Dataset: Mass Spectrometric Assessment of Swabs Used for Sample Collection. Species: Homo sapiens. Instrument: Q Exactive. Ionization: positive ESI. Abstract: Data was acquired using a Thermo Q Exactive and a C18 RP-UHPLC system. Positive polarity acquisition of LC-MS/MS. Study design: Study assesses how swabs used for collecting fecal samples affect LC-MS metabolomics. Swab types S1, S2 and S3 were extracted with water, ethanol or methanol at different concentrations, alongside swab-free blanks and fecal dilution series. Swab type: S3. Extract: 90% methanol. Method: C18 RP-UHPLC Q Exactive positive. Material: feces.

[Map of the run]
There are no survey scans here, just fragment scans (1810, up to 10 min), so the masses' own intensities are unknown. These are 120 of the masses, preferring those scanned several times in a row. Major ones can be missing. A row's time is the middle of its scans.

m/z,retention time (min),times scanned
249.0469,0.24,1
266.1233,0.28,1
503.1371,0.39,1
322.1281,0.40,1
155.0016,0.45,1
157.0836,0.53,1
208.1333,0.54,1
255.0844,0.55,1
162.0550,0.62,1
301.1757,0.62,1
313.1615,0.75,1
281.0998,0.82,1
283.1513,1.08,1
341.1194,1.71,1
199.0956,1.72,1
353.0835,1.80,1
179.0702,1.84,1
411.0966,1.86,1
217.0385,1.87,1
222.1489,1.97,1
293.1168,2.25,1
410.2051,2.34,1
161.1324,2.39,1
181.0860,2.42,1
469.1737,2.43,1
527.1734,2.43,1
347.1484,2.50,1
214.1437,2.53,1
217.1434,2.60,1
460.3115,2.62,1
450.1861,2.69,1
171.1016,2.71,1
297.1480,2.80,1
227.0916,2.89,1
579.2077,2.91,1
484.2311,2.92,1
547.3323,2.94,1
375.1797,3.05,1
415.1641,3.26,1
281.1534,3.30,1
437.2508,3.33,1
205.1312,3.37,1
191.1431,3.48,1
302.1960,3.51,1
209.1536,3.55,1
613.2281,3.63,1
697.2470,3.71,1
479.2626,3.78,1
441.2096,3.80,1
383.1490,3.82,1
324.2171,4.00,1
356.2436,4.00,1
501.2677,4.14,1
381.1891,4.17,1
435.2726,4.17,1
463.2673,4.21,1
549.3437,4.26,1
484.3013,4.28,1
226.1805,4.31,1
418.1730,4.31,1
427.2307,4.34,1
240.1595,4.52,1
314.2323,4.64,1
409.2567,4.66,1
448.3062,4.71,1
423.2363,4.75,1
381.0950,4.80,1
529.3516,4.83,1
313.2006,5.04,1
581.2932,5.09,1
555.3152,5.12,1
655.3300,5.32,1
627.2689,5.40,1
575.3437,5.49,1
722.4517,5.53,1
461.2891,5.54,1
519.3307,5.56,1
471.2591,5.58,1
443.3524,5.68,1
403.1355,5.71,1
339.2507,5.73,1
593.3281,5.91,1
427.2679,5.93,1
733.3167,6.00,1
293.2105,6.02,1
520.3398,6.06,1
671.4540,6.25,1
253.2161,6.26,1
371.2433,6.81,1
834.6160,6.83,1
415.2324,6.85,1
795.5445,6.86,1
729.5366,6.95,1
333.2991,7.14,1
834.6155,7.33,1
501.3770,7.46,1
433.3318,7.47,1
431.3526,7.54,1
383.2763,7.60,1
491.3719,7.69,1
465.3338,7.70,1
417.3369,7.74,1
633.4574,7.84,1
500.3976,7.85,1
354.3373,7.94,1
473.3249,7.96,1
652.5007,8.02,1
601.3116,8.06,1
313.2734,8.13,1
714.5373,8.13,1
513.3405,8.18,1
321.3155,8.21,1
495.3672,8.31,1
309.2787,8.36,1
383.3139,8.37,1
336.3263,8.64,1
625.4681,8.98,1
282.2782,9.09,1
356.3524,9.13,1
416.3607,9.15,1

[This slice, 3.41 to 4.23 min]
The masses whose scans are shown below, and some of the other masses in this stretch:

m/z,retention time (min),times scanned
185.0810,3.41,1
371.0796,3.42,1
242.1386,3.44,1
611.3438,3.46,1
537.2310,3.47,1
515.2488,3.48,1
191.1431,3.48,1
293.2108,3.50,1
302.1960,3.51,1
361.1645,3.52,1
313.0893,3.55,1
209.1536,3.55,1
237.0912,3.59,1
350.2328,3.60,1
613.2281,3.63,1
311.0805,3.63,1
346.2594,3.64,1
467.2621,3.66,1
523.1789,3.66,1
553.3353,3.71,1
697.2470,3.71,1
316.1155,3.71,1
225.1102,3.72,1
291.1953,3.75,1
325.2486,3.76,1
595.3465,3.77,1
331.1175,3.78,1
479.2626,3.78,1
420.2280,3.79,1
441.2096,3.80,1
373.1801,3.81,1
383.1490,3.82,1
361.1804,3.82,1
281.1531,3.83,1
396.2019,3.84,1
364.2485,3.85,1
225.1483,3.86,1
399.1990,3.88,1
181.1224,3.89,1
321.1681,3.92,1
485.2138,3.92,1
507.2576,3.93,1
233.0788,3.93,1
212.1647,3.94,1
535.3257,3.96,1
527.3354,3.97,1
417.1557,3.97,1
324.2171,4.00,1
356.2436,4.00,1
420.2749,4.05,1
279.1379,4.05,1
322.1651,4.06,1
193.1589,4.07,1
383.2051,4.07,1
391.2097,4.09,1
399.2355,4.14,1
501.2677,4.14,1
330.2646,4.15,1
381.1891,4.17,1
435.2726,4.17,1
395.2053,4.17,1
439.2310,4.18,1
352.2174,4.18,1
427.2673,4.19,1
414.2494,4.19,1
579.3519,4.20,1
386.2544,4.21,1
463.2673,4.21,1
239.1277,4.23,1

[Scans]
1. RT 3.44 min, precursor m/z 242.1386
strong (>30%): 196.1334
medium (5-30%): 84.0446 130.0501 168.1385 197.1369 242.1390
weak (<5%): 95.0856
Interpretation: C12H20NO4+; most likely C12H19NO4 as [M+H]+. No structure assigned. Confidence 0.89. Likely class: Carboxylic acids and derivatives.
Peak assignments:
  242.1390 C12H20NO4+ precursor
  196.1334 C11H18NO2+ (CH2O2 lost)
  168.1385 C10H18NO+ (C2H2O3 lost)
  130.0501 C5H8NO3+
  84.0446 C4H6NO+

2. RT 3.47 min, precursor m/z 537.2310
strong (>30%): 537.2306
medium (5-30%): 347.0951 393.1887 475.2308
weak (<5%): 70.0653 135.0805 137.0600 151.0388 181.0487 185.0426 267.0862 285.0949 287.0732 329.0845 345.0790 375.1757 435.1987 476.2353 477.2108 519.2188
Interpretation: C25H38NaO11+; most likely C25H38O11 as [M+Na]+. No structure assigned. Confidence 0.97.
Structure candidates for C25H38O11 [M+Na]+, most likely first:
  0.15 CC1=CC(=O)CC(C)(C)C1C=CC(C)OC1OC(COC(=O)CC(C)(O)CC(=O)O)C(O)C(O)C1O (in silico)
  0.85 none of these
Peak assignments:
  537.2306 C25H38NaO11+ precursor
  519.2188 C25H36NaO10+ (H2O lost)
  477.2108 C23H34NaO9+ (C2H4O2 lost)
  475.2308 C24H36NaO8+ (CH2O3 lost)
  393.1887 C19H30NaO7+
  347.0951 C12H20NaO10+
  329.0845 C12H18NaO9+
  287.0732 C10H16NaO8+
  285.0949 C11H18NaO7+

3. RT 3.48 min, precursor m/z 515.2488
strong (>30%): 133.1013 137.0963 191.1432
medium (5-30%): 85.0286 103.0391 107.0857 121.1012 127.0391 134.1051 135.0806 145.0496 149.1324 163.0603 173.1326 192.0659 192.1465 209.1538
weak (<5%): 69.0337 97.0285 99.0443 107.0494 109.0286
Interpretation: Elutes with scan 2, and together they fit one molecule, C25H38O11, as [M+Na]+ there and [M+H]+ here. That would make the ion C25H39O11+.
Peak assignments:
  209.1538 C13H21O2+
  191.1432 C13H19O+
  173.1326 C13H17+
  149.1324 C11H17+
  145.0496 C6H9O4+
  137.0963 C9H13O+
  135.0806 C9H11O+
  109.0286 C6H5O2+
  107.0857 C8H11+
  107.0494 C7H7O+
  97.0285 C5H5O2+
  85.0286 C4H5O2+

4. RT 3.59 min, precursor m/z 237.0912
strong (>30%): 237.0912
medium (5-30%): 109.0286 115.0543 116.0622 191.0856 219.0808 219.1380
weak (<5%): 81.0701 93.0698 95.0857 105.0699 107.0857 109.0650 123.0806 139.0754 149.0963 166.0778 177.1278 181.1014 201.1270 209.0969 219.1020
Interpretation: Ion formula C16H13O2+; adduct and structure open. Confidence 0.99.
Peak assignments:
  237.0912 C16H13O2+ precursor
  219.0808 C16H11O+ (H2O lost)
  209.0969 C15H13O+ (CO lost)
  191.0856 C15H11+ (CH2O2 lost)
  181.1014 C14H13+ (C2O2 lost)
  166.0778 C13H10+•
  116.0622 C9H8+•
  115.0543 C9H7+
  109.0286 C6H5O2+
  105.0699 C8H9+

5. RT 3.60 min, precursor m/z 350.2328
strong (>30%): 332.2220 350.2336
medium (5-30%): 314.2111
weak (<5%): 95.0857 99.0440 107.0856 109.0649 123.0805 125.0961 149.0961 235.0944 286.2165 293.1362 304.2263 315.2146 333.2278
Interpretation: Ion formula C20H32NO4+; adduct and structure open. Confidence 1.00.
Peak assignments:
  350.2336 C20H32NO4+ precursor
  332.2220 C20H30NO3+ (H2O lost)
  314.2111 C20H28NO2+ (2 H2O lost)
  304.2263 C19H30NO2+ (CH2O2 lost)
  286.2165 C19H28NO+ (CH2O2 + H2O lost)

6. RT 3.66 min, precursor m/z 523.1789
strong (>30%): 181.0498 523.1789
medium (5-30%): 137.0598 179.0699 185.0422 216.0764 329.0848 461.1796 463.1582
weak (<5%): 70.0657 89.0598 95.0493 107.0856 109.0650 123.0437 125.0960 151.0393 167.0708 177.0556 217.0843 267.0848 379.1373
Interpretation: C23H32NaO12+; most likely C23H32O12 as [M+Na]+. No structure assigned. Confidence 0.96.
Structure candidates for C23H32O12 [M+Na]+, most likely first:
  0.15 CC=Cc1cc(OC)c(OC2OC(COC(=O)CC(C)(O)CC(=O)O)C(O)C(O)C2O)c(OC)c1 (in silico)
  0.85 none of these
Peak assignments:
  523.1789 C23H32NaO12+ precursor
  463.1582 C21H28NaO10+ (C2H4O2 lost)
  461.1796 C22H30NaO9+ (CH2O3 lost)
  379.1373 C17H24NaO8+
  329.0848 C12H18NaO9+
  267.0848 C11H16NaO6+
  217.0843 C11H14NaO3+
  216.0764 C11H13NaO3+•
  185.0422 C6H10NaO5+
  181.0498 C9H9O4+
  179.0699 C10H11O3+
  177.0556 C10H9O3+
  167.0708 C9H11O3+
  151.0393 C8H7O3+
  137.0598 C8H9O2+
  123.0437 C7H7O2+
  109.0650 C7H9O+
  107.0856 C8H11+
  95.0493 C6H7O+
  89.0598 C4H9O2+

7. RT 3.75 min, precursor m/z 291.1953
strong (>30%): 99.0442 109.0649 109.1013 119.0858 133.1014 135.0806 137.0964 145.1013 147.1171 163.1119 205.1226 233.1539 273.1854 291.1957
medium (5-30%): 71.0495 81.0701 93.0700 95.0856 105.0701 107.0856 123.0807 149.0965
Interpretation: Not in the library, but it fragments like 1,7,7-Trimethyl-1,2,3,3a,5a,6,7,8-Octahydrocyclopenta[c]pentalene-4-Carboxylic Acid (CC1CCC2C(C(=O)O)=CC3CC(C)(C)CC132) offset by +56.0262 = +C3H4O. Ion C18H27O3+, neutral C18H26O3. The link is tentative.
Peak assignments:
  291.1957 C18H27O3+ precursor
  273.1854 C18H25O2+ (H2O lost)
  233.1539 C15H21O2+ (C3H6O lost)
  205.1226 C13H17O2+ (C5H10O lost)
  163.1119 C11H15O+
  149.0965 C10H13O+
  147.1171 C11H15+
  145.1013 C11H13+
  137.0964 C9H13O+
  135.0806 C9H11O+
  123.0807 C8H11O+
  119.0858 C9H11+
  109.1013 C8H13+
  107.0856 C8H11+
  105.0701 C8H9+
  99.0442 C5H7O2+
  95.0856 C7H11+
  93.0700 C7H9+
  81.0701 C6H9+

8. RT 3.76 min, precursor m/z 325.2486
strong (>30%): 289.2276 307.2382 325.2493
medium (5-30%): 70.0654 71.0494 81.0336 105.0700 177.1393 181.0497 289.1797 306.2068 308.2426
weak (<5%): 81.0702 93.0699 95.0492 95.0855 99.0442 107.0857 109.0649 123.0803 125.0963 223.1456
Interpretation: C18H33N2O3+; most likely C18H32N2O3 as [M+H]+. No structure assigned. Confidence 0.75.
Peak assignments:
  325.2493 C18H33N2O3+ precursor
  307.2382 C18H31N2O2+ (H2O lost)
  289.2276 C18H29N2O+ (2 H2O lost)
  177.1393 C11H17N2+
  123.0803 C8H11O+
  109.0649 C7H9O+
  107.0857 C8H11+
  105.0700 C8H9+
  99.0442 C5H7O2+
  95.0855 C7H11+
  95.0492 C6H7O+
  93.0699 C7H9+
  81.0702 C6H9+
  81.0336 C5H5O+
  71.0494 C4H7O+
  70.0654 C4H8N+

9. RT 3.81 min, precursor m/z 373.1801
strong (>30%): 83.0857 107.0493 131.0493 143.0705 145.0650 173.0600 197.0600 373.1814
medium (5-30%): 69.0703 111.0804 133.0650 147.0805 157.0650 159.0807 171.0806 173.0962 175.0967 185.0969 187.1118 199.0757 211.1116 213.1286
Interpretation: The ion is best explained as C25H25O3+.
Peak assignments:
  373.1814 C25H25O3+ precursor
  213.1286 C15H17O+
  211.1116 C15H15O+
  199.0757 C13H11O2+
  197.0600 C13H9O2+
  187.1118 C13H15O+
  185.0969 C13H13O+
  173.0962 C12H13O+
  173.0600 C11H9O2+
  171.0806 C12H11O+
  159.0807 C11H11O+
  157.0650 C11H9O+
  147.0805 C10H11O+
  145.0650 C10H9O+
  143.0705 C7H11O3+
  133.0650 C9H9O+
  131.0493 C9H7O+
  111.0804 C7H11O+
  107.0493 C7H7O+
  83.0857 C6H11+
  69.0703 C5H9+

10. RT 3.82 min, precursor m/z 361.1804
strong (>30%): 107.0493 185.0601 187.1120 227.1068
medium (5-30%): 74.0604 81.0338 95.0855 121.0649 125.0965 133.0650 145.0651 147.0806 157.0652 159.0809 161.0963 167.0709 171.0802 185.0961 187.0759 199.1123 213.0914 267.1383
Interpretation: Level 4: C24H25O3+.
Peak assignments:
  267.1383 C18H19O2+ (C6H6O lost)
  227.1068 C15H15O2+
  213.0914 C14H13O2+
  199.1123 C14H15O+
  187.1120 C13H15O+
  187.0759 C12H11O2+
  185.0961 C13H13O+
  185.0601 C12H9O2+
  171.0802 C12H11O+
  167.0709 C9H11O3+
  161.0963 C11H13O+
  159.0809 C11H11O+
  157.0652 C11H9O+
  147.0806 C10H11O+
  145.0651 C10H9O+
  133.0650 C9H9O+
  121.0649 C8H9O+
  107.0493 C7H7O+
  95.0855 C7H11+
  81.0338 C5H5O+

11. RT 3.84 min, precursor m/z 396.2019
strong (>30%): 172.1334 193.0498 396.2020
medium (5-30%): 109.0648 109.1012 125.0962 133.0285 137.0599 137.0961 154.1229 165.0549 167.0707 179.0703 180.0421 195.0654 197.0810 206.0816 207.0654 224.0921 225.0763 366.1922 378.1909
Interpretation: Level 4: C20H29NO7 | [M+H]+.
Peak assignments:
  396.2020 C20H30NO7+ precursor
  378.1909 C20H28NO6+ (H2O lost)
  366.1922 C19H28NO6+ (CH2O lost)
  225.0763 C11H13O5+
  224.0921 C11H14NO4+
  207.0654 C11H11O4+
  206.0816 C11H12NO3+
  197.0810 C10H13O4+
  195.0654 C10H11O4+
  193.0498 C10H9O4+
  180.0421 C9H8O4+•
  179.0703 C10H11O3+
  172.1334 C9H18NO2+
  167.0707 C9H11O3+
  165.0549 C9H9O3+
  154.1229 C9H16NO+
  137.0961 C9H13O+
  137.0599 C8H9O2+
  133.0285 C8H5O2+
  109.1012 C8H13+
  109.0648 C7H9O+

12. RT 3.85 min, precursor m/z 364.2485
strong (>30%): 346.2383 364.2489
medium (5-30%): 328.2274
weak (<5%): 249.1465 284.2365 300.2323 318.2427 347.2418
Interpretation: C21H34NO4+; most likely C21H33NO4 as [M+H]+. No structure assigned. Confidence 0.96.
Structure candidates for C21H33NO4 [M+H]+, most likely first:
  0.06 Cardiopetalidine, CCN1CC2(C)CCC(O)C34C5CC6CCC(O)(C5C6O)C(O)(CC23)C14
  0.05 O=C(O)C1CCCC2CC3C(C=CC(O)C4CCCCC4)C(O)CC3N21
  0.04 O=C(O)C1(C2CCCCC2)CCCC2CC3C(C=CCO)C(O)CC3N21
  0.85 none of these
Peak assignments:
  364.2489 C21H34NO4+ precursor
  346.2383 C21H32NO3+ (H2O lost)
  328.2274 C21H30NO2+ (2 H2O lost)
  300.2323 C20H30NO+ (CH2O2 + H2O lost)

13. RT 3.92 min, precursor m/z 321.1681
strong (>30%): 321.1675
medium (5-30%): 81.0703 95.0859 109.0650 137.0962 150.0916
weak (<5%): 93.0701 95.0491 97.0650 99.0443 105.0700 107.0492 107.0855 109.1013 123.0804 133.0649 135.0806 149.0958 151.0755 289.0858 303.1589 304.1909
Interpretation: Ion formula probably C16H26NaO5+. This ion alone may not settle the call. Confidence 0.72.
Peak assignments:
  321.1675 C16H26NaO5+ precursor
  151.0755 C9H11O2+
  149.0958 C10H13O+
  137.0962 C9H13O+
  135.0806 C9H11O+
  133.0649 C9H9O+
  123.0804 C8H11O+
  109.1013 C8H13+
  109.0650 C7H9O+
  107.0855 C8H11+
  107.0492 C7H7O+
  105.0700 C8H9+
  99.0443 C5H7O2+
  97.0650 C6H9O+
  95.0859 C7H11+
  95.0491 C6H7O+
  93.0701 C7H9+
  81.0703 C6H9+

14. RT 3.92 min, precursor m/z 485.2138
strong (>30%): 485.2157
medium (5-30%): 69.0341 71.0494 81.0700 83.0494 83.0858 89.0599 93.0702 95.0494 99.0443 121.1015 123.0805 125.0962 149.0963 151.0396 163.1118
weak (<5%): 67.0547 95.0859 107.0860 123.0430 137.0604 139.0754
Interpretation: By mass alone: 163.1118 C11H15O+, 149.0963 C10H13O+, 137.0604 C8H9O2+, 123.0805 C8H11O+, 107.0860 C8H11+, 99.0443 C5H7O2+, 95.0859 C7H11+, 95.0494 C6H7O+, 93.0702 C7H9+, 89.0599 C4H9O2+, 83.0858 C6H11+, 83.0494 C5H7O+, 81.0700 C6H9+, 71.0494 C4H7O+, 69.0341 C4H5O+, 67.0547 C5H7+. Ranked ion formulas (unconfirmed): C22H33N2O10+ 0.24. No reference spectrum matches.

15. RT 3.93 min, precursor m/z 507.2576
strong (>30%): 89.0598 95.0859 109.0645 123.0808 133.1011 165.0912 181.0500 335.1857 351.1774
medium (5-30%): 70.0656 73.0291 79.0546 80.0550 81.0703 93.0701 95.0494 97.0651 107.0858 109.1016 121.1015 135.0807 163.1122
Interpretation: By mass alone: 163.1122 C11H15O+, 135.0807 C9H11O+, 123.0808 C8H11O+, 109.1016 C8H13+, 107.0858 C8H11+, 97.0651 C6H9O+, 95.0859 C7H11+, 95.0494 C6H7O+, 93.0701 C7H9+, 89.0598 C4H9O2+, 81.0703 C6H9+, 79.0546 C6H7+, 73.0291 C3H5O2+, 70.0656 C4H8N+. Formula: undetermined. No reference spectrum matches.

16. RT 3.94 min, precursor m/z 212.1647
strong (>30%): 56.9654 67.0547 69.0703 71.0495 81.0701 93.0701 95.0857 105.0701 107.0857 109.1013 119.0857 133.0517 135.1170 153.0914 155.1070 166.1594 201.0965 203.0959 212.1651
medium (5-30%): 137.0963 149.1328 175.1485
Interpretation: Ion formula C12H22NO2+; adduct and structure open. Confidence 0.94.
Peak assignments:
  212.1651 C12H22NO2+ precursor
  166.1594 C11H20N+ (CH2O2 lost)
  155.1070 C9H15O2+ (C3H7N lost)
  153.0914 C9H13O2+ (C3H9N lost)
  149.1328 C11H17+ (CH5NO2 lost)
  137.0963 C9H13O+ (C3H9NO lost)
  135.1170 C10H15+ (C2H7NO2 lost)
  119.0857 C9H11+
  109.1013 C8H13+
  107.0857 C8H11+
  105.0701 C8H9+
  95.0857 C7H11+
  93.0701 C7H9+
  81.0701 C6H9+
  71.0495 C4H7O+
  69.0703 C5H9+
  67.0547 C5H7+

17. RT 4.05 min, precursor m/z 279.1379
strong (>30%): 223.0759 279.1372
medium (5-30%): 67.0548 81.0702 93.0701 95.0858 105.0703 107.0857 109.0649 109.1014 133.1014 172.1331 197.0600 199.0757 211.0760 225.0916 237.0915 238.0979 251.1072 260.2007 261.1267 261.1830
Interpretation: C19H19O2+; most likely C19H18O2 as [M+H]+. No structure assigned. Confidence 0.76.
Structure candidates for C19H18O2 [M+H]+, most likely first:
  0.12 Oc1ccc2cc1-c1cc(ccc1O)CCC=CC=CC2
  0.88 none of these
Peak assignments:
  279.1372 C19H19O2+ precursor
  251.1072 C17H15O2+ (C2H4 lost)
  237.0915 C16H13O2+ (C3H6 lost)
  225.0916 C15H13O2+ (C4H6 lost)
  223.0759 C15H11O2+ (C4H8 lost)
  211.0760 C14H11O2+ (C5H8 lost)
  199.0757 C13H11O2+ (C6H8 lost)
  197.0600 C13H9O2+ (C6H10 lost)
  109.1014 C8H13+
  109.0649 C7H9O+
  107.0857 C8H11+
  105.0703 C8H9+
  95.0858 C7H11+
  93.0701 C7H9+
  81.0702 C6H9+
  67.0548 C5H7+

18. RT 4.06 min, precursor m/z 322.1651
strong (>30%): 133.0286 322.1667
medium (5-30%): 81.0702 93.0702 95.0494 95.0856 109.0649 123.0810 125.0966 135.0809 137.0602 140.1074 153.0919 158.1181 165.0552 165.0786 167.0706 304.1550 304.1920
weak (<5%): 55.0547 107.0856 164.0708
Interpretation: C17H24NO5+; most likely C17H23NO5 as [M+H]+. No structure assigned. Confidence 0.82.
Peak assignments:
  322.1667 C17H24NO5+ precursor
  304.1550 C17H22NO4+ (H2O lost)
  167.0706 C9H11O3+
  165.0786 C9H11NO2+•
  165.0552 C9H9O3+
  164.0708 C9H10NO2+
  158.1181 C8H16NO2+
  153.0919 C9H13O2+
  140.1074 C8H14NO+
  137.0602 C8H9O2+
  135.0809 C9H11O+
  133.0286 C8H5O2+
  123.0810 C8H11O+
  109.0649 C7H9O+
  107.0856 C8H11+
  95.0856 C7H11+
  95.0494 C6H7O+
  93.0702 C7H9+
  81.0702 C6H9+
  55.0547 C4H7+

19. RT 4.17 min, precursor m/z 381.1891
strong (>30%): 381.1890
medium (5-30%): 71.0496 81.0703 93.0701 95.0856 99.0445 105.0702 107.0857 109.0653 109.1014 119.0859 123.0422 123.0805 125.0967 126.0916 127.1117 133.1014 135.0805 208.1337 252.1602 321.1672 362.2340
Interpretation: By mass alone: 135.0805 C9H11O+, 127.1117 C8H15O+, 126.0916 C7H12NO+, 123.0805 C8H11O+, 119.0859 C9H11+, 109.1014 C8H13+, 109.0653 C7H9O+, 107.0857 C8H11+, 105.0702 C8H9+, 99.0445 C5H7O2+, 95.0856 C7H11+, 93.0701 C7H9+, 81.0703 C6H9+, 71.0496 C4H7O+. Formula: undetermined. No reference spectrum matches.

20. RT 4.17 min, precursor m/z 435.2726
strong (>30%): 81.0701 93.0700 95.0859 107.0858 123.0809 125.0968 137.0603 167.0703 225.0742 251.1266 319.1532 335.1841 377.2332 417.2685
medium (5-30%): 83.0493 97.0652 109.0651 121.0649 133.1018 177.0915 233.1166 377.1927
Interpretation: By mass alone: 137.0603 C8H9O2+, 123.0809 C8H11O+, 121.0649 C8H9O+, 109.0651 C7H9O+, 107.0858 C8H11+, 97.0652 C6H9O+, 95.0859 C7H11+, 93.0700 C7H9+, 83.0493 C5H7O+, 81.0701 C6H9+. Formula: undetermined. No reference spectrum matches.

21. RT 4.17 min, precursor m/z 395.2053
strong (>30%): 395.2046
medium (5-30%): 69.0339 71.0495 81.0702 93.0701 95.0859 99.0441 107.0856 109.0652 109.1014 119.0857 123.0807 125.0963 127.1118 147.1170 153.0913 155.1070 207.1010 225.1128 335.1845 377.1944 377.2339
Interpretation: Precursor loses H2O to 377.1944, C2H4O2 to 335.1845. Ranked ion formulas (unconfirmed): C21H31O7+ 0.70. Top candidate: [M+H]+ of C21H30O7. Assuming C21H31O7+: fragments: 335.1845 C19H27O5+, 225.1128 C12H17O4+, 207.1010 C12H15O3+, 155.1070 C9H15O2+, 153.0913 C9H13O2+, 147.1170 C11H15+, 127.1118 C8H15O+, 123.0807 C8H11O+, 119.0857 C9H11+, 109.1014 C8H13+, 109.0652 C7H9O+, 107.0856 C8H11+, 99.0441 C5H7O2+, 95.0859 C7H11+, 93.0701 C7H9+, 81.0702 C6H9+, 71.0495 C4H7O+, 69.0339 C4H5O+. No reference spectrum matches. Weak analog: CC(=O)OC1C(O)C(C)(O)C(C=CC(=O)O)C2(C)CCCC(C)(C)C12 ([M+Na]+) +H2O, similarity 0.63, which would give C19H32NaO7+.

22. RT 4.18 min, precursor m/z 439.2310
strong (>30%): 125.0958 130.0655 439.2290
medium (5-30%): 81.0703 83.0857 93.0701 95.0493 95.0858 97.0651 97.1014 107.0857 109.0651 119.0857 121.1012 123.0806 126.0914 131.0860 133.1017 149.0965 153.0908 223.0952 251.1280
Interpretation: By mass alone: 149.0965 C10H13O+, 131.0860 C10H11+, 130.0655 C9H8N+, 126.0914 C7H12NO+, 123.0806 C8H11O+, 119.0857 C9H11+, 109.0651 C7H9O+, 107.0857 C8H11+, 97.1014 C7H13+, 97.0651 C6H9O+, 95.0858 C7H11+, 95.0493 C6H7O+, 93.0701 C7H9+, 83.0857 C6H11+, 81.0703 C6H9+. Formula: undetermined. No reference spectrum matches.

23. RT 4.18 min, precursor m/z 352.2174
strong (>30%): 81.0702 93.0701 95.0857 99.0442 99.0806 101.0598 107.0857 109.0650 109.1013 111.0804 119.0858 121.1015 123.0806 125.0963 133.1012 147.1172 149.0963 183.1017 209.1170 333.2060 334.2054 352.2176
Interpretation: By mass alone: 149.0963 C10H13O+, 147.1172 C11H15+, 123.0806 C8H11O+, 119.0858 C9H11+, 111.0804 C7H11O+, 109.1013 C8H13+, 109.0650 C7H9O+, 107.0857 C8H11+, 101.0598 C5H9O2+, 99.0806 C6H11O+, 99.0442 C5H7O2+, 95.0857 C7H11+, 93.0701 C7H9+, 81.0702 C6H9+. Formula: undetermined. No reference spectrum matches.

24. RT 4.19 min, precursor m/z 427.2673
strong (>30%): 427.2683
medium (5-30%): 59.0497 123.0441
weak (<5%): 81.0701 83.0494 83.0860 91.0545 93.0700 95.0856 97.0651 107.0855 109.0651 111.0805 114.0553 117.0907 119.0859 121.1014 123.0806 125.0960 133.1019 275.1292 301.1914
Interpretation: By mass alone: 123.0806 C8H11O+, 123.0441 C7H7O2+, 119.0859 C9H11+, 114.0553 C5H8NO2+, 111.0805 C7H11O+, 109.0651 C7H9O+, 107.0855 C8H11+, 97.0651 C6H9O+, 95.0856 C7H11+, 93.0700 C7H9+, 91.0545 C7H7+, 83.0860 C6H11+, 83.0494 C5H7O+, 81.0701 C6H9+, 59.0497 C3H7O+. Formula: undetermined. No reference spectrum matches.

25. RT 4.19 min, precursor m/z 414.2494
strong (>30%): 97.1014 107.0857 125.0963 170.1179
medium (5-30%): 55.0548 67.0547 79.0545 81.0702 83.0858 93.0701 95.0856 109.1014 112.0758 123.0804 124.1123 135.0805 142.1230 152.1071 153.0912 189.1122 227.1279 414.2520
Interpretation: Ranked ion formulas (unconfirmed): C21H36NO7+ 0.64. Assuming C21H36NO7+: assigned ions: 227.1279 C12H19O4+, 189.1122 C9H17O4+, 170.1179 C9H16NO2+, 153.0912 C9H13O2+, 152.1071 C9H14NO+, 135.0805 C9H11O+, 123.0804 C8H11O+, 109.1014 C8H13+, 107.0857 C8H11+, 97.1014 C7H13+, 95.0856 C7H11+, 93.0701 C7H9+, 83.0858 C6H11+, 81.0702 C6H9+, 79.0545 C6H7+, 67.0547 C5H7+, 55.0548 C4H7+. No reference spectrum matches.

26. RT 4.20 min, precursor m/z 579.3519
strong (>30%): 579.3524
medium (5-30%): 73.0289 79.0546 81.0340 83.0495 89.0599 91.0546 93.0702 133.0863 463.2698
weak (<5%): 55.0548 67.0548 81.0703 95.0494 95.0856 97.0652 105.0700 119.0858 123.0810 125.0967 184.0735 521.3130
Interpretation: Ion formula probably C32H51O9+. This scan alone may not settle the call. Confidence 0.76.
Peak assignments:
  579.3524 C32H51O9+ precursor
  521.3130 C29H45O8+ (C3H6O lost)
  463.2698 C26H39O7+
  123.0810 C8H11O+
  119.0858 C9H11+
  105.0700 C8H9+
  97.0652 C6H9O+
  95.0856 C7H11+
  95.0494 C6H7O+
  93.0702 C7H9+
  91.0546 C7H7+
  83.0495 C5H7O+
  81.0703 C6H9+
  81.0340 C5H5O+
  79.0546 C6H7+
  73.0289 C3H5O2+
  67.0548 C5H7+
  55.0548 C4H7+

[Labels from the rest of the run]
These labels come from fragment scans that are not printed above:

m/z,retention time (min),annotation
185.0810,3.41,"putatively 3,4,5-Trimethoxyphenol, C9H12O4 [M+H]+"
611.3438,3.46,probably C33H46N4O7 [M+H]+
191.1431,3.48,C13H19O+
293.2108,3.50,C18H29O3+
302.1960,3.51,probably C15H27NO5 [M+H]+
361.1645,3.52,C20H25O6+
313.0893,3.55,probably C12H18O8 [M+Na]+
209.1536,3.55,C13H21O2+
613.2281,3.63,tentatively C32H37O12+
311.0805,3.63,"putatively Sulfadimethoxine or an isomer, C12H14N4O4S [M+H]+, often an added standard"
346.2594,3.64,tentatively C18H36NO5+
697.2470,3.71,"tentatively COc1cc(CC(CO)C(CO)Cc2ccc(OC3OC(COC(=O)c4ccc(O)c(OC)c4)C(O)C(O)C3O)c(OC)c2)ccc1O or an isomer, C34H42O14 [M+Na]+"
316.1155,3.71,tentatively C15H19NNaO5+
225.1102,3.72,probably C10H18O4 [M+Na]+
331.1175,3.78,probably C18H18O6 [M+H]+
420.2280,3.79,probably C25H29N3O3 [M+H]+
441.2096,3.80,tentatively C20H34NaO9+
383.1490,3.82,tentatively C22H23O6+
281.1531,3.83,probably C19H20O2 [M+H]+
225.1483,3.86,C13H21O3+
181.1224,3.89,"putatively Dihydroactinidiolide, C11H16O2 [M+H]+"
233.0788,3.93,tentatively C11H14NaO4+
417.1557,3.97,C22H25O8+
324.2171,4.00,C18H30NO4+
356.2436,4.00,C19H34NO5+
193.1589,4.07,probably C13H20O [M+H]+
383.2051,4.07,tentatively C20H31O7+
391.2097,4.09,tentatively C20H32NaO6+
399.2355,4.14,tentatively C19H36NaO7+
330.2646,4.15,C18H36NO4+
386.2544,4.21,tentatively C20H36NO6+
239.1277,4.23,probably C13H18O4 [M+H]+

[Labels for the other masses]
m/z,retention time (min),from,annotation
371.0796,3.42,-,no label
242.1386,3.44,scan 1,probably C12H19NO4 [M+H]+
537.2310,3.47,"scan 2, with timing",probably [M+Na]+ of the molecule that gives 515.2488 (C25H38O11)
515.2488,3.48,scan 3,probably C25H38O11 [M+H]+
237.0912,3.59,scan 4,C16H13O2+
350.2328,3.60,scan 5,C20H32NO4+
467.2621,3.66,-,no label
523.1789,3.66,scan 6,probably C23H32O12 [M+Na]+
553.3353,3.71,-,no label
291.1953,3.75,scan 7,C18H27O3+
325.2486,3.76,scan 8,probably C18H32N2O3 [M+H]+
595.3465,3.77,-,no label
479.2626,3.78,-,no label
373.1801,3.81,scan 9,C25H25O3+
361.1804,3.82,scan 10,C24H25O3+
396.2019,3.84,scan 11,probably C20H29NO7 [M+H]+
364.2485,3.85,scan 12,probably C21H33NO4 [M+H]+
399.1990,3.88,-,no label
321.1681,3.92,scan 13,tentatively C16H26NaO5+
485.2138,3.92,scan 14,no label
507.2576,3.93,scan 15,no label
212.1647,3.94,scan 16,C12H22NO2+
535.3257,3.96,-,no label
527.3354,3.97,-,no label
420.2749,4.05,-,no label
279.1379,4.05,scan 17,probably C19H18O2 [M+H]+
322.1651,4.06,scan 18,probably C17H23NO5 [M+H]+
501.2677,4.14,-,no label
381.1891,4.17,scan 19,no label
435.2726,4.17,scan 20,no label
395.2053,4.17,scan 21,no label
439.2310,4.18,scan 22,no label
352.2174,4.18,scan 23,no label
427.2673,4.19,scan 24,no label
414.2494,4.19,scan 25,no label
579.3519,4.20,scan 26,tentatively C32H51O9+
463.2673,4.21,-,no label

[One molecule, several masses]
- At 3.48 min, 2 masses probably come from one molecule, C25H38O11: 515.2488 [M+H]+ and 537.2310 [M+Na]+.